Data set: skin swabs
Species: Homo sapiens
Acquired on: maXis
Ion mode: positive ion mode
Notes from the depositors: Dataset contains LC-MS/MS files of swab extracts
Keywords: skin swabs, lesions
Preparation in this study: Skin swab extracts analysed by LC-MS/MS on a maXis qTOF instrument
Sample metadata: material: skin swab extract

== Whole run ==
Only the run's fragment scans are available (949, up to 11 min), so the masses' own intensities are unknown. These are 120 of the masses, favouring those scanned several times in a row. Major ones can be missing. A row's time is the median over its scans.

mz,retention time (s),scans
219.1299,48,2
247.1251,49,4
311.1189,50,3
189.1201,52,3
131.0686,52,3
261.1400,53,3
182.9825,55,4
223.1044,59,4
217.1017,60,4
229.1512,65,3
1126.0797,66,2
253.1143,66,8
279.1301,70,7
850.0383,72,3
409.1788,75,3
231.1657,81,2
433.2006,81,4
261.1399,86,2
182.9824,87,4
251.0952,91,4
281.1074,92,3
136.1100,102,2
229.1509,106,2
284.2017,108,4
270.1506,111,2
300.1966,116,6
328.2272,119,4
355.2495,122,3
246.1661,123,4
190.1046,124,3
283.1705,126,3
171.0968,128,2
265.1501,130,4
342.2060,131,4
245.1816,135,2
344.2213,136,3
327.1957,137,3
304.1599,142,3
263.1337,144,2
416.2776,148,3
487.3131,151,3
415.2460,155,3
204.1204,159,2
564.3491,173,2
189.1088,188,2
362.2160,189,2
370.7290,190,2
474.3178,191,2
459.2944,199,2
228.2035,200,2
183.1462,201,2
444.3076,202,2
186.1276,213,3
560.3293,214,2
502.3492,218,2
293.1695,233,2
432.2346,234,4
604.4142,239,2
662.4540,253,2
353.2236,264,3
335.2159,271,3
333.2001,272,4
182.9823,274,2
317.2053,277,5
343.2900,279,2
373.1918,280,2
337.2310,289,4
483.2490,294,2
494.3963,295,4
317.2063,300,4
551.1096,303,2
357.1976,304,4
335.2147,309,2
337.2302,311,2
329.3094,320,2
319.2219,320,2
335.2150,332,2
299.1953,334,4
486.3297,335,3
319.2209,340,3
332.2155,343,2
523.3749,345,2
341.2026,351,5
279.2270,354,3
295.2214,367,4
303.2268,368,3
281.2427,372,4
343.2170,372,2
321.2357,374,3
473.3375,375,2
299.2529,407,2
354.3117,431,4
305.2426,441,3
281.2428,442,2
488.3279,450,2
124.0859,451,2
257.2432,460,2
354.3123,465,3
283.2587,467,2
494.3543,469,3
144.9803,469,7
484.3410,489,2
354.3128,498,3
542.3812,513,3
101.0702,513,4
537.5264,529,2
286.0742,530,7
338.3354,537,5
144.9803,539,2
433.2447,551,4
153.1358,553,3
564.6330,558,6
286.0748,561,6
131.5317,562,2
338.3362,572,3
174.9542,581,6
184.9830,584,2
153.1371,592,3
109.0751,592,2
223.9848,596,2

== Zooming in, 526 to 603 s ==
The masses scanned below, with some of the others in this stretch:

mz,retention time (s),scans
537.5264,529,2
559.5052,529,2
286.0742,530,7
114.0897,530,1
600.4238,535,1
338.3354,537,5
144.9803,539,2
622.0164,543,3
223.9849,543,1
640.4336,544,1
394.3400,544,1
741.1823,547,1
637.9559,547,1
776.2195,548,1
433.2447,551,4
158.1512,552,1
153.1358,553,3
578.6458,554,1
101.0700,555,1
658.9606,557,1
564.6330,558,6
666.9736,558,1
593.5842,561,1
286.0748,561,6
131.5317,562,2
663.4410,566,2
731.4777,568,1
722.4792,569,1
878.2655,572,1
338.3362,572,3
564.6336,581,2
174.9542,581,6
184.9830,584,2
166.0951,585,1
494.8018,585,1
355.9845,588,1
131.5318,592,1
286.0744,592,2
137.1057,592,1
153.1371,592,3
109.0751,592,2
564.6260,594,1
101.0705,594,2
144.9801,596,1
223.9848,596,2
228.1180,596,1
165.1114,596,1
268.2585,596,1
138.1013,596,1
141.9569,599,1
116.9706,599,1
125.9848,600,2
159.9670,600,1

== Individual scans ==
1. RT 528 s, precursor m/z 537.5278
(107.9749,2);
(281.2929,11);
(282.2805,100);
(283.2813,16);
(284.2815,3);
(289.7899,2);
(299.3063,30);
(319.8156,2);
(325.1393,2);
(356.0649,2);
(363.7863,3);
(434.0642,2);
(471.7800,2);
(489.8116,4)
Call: Tentatively N-[2-(hexadecanoylamino)ethyl]hexadecanamide, CCCCCCCCCCCCCCCC(=O)NCCNC(=O)CCCCCCCCCCCCCCC or a related isomer (C34H68N2O2, [M+H]+). Confidence 0.66. Class: Fatty Acyls.
Fragment ions: 299.3063 C18H39N2O+; 282.2805 C18H36NO+; 281.2929 C18H37N2+

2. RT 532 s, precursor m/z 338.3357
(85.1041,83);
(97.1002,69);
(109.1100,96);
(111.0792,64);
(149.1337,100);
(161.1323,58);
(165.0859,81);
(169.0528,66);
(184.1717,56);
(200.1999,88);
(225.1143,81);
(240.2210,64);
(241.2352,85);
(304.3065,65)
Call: Small ions: 97.1002 C7H13+.

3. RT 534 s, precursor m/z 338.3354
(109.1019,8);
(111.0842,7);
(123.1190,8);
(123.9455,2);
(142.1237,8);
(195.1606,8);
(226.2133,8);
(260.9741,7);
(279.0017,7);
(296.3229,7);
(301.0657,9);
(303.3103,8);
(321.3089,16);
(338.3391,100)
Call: Losses from the precursor: NH3 to 321.3089, C2H2O to 296.3229. Small ions: 109.1019 C8H13+.

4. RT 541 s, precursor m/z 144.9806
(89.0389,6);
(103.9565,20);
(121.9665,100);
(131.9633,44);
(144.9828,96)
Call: Likely inorganic or metal-containing ion. Confidence 0.80.

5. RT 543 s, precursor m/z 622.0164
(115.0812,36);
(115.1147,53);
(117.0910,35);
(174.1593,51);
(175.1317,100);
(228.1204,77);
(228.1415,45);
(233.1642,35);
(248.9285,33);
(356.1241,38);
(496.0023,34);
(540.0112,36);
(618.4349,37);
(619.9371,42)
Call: Small ions: 174.1593 C8H20N3O+.

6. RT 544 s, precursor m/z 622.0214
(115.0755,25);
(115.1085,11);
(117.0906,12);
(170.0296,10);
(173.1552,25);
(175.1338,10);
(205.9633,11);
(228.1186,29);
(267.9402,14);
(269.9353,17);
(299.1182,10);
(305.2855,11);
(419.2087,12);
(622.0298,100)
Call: Small ions: 173.1552 C10H21O2+.

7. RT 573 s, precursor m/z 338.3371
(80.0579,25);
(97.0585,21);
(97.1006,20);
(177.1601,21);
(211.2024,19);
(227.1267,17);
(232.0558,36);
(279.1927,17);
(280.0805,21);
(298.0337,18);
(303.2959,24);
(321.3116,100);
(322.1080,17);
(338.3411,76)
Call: Best ion formula, uncertain: C22H44NO+. This scan alone may not settle the call.

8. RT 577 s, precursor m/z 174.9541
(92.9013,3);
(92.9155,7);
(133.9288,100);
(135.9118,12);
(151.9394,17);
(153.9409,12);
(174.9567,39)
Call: Likely inorganic or metal-containing ion. Confidence 0.80.

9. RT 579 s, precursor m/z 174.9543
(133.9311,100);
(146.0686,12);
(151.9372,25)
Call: Likely inorganic or metal-containing ion. This scan alone may not settle the call. Confidence 0.77.

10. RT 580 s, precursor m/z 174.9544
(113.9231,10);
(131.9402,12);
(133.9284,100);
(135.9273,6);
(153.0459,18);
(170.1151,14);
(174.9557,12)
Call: Likely inorganic or metal-containing ion. This scan alone may not settle the call. Confidence 0.74.

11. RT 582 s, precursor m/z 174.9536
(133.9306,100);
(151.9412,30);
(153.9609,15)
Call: Likely inorganic or metal-containing ion. This scan alone may not settle the call. Confidence 0.71.

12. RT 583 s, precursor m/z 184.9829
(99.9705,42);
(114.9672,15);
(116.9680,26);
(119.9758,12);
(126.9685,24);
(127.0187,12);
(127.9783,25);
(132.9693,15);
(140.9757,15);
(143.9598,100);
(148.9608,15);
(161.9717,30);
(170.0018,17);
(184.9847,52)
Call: Likely inorganic or metal-containing ion. This scan alone may not settle the call. Confidence 0.75.

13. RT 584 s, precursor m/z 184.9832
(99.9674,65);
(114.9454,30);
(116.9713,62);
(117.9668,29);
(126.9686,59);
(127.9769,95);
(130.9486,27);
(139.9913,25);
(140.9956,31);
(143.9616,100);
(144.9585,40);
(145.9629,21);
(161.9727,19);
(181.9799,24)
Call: Likely inorganic or metal-containing ion. This scan alone may not settle the call. Confidence 0.72.

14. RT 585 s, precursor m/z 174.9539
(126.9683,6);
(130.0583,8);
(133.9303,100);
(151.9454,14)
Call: Likely inorganic or metal-containing ion. This scan alone may not settle the call. Confidence 0.77.

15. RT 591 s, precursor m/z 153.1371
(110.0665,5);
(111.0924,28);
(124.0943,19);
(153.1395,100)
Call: Best ion formula, uncertain: C9H17N2+. This scan alone may not settle the call. Confidence 0.90.
Fragment ions: 153.1395 precursor; 111.0924 C6H11N2+

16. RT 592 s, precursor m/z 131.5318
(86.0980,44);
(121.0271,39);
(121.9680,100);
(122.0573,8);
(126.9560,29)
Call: Likely inorganic or metal-containing ion. This scan alone may not settle the call. Confidence 0.70.

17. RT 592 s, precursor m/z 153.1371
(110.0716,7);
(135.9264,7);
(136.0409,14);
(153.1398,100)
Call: Best ion formula, uncertain: C9H17N2+. This scan alone may not settle the call.

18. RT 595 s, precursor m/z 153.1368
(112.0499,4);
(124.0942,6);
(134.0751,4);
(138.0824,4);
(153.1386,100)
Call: Best ion formula, uncertain: C9H17N2+. This scan alone may not settle the call.

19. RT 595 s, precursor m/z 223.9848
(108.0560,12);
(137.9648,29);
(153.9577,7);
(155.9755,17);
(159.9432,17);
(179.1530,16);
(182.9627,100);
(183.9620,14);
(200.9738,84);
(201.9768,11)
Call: Likely inorganic or metal-containing ion. This scan alone may not settle the call. Confidence 0.76.

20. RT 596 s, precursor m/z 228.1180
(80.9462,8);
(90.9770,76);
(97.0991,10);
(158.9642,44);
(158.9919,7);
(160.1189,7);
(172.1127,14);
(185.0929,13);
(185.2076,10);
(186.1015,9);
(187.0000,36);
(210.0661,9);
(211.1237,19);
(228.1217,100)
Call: Best ion formula, uncertain: C9H19NNaO4+. Another ion of the same compound would help confirm this. Much of the strong signal is not assigned to this ion.

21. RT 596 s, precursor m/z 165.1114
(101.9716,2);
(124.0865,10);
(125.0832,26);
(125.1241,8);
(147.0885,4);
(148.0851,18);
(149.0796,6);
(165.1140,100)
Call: Best ion formula, uncertain: C8H13N4+. This scan alone may not settle the call. Confidence 0.77.
Fragment ions: 165.1140 precursor; 148.0851 C8H10N3+; 125.0832 C5H9N4+; 124.0865 C6H10N3+

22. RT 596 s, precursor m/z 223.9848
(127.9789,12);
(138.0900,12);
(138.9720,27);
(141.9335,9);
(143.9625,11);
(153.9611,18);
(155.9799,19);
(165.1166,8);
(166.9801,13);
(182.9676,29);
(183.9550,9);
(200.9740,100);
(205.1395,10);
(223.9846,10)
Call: Likely inorganic or metal-containing ion. This scan alone may not settle the call. Confidence 0.76.

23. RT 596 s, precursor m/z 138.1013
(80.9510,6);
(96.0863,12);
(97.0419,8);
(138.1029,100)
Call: Best ion formula, uncertain: C7H12N3+. This scan alone may not settle the call.

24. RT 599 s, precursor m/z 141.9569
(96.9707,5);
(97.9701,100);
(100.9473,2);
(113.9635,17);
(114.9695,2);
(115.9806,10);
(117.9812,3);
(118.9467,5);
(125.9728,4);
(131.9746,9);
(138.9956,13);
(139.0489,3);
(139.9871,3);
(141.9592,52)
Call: Likely inorganic or metal-containing ion. Confidence 0.80.

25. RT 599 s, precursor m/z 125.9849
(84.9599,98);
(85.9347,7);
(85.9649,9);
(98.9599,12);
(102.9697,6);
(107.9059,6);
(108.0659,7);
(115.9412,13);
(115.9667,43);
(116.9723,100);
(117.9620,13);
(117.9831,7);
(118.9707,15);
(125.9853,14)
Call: Likely inorganic or metal-containing ion. Confidence 0.80.

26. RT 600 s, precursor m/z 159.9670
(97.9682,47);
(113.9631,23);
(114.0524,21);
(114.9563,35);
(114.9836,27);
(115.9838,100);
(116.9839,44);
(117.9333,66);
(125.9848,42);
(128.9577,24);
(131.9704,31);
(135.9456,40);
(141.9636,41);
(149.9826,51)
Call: Likely inorganic or metal-containing ion. This scan alone may not settle the call. Confidence 0.62.

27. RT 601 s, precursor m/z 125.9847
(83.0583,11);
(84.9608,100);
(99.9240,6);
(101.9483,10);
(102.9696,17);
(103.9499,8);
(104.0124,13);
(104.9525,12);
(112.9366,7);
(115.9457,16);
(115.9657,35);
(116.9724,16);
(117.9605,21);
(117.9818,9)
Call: Likely inorganic or metal-containing ion. Confidence 0.80.

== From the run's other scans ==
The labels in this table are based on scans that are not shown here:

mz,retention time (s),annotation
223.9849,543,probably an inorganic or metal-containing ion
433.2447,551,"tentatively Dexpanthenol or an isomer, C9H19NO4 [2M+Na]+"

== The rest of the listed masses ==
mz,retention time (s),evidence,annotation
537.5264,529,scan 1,"tentatively N-[2-(hexadecanoylamino)ethyl]hexadecanamide or an isomer, C34H68N2O2 [M+H]+, usually a lab contaminant"
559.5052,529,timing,"probably [M+Na]+ of the molecule that gives 537.5264 (tentatively N-[2-(hexadecanoylamino)ethyl]hexadecanamide or an isomer), usually a lab contaminant"
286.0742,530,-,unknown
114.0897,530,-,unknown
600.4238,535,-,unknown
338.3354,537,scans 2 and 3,unknown
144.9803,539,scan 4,probably an inorganic or metal-containing ion
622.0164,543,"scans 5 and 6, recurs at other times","unknown (perhaps background, or a peak's tail)"
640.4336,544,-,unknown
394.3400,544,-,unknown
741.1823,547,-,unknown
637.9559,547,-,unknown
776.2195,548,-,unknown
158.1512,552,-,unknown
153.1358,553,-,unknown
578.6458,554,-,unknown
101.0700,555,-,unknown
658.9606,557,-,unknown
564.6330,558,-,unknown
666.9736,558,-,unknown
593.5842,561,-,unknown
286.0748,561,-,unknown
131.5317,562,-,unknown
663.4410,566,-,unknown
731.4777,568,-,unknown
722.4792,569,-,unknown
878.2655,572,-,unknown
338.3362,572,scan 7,tentatively C22H44NO+
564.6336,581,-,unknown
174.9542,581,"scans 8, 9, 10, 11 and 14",probably an inorganic or metal-containing ion
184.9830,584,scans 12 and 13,probably an inorganic or metal-containing ion
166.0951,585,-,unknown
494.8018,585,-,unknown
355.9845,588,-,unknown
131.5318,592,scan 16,probably an inorganic or metal-containing ion
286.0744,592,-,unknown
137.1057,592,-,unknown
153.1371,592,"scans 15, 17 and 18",tentatively C9H17N2+
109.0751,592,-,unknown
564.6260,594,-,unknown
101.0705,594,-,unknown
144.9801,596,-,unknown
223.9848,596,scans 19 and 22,probably an inorganic or metal-containing ion
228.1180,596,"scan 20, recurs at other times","tentatively C9H19NNaO4+ (the spectrum may be mixed) (perhaps background, or a peak's tail)"
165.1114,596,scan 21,tentatively C8H13N4+
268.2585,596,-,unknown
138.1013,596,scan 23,tentatively C7H12N3+
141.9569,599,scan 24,probably an inorganic or metal-containing ion
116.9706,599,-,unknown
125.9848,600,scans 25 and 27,probably an inorganic or metal-containing ion
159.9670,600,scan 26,probably an inorganic or metal-containing ion

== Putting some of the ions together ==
- At 529 s, 2 masses probably come from one molecule, tentatively N-[2-(hexadecanoylamino)ethyl]hexadecanamide or an isomer (C34H68N2O2), usually a lab contaminant: 537.5264 [M+H]+ and 559.5052 [M+Na]+.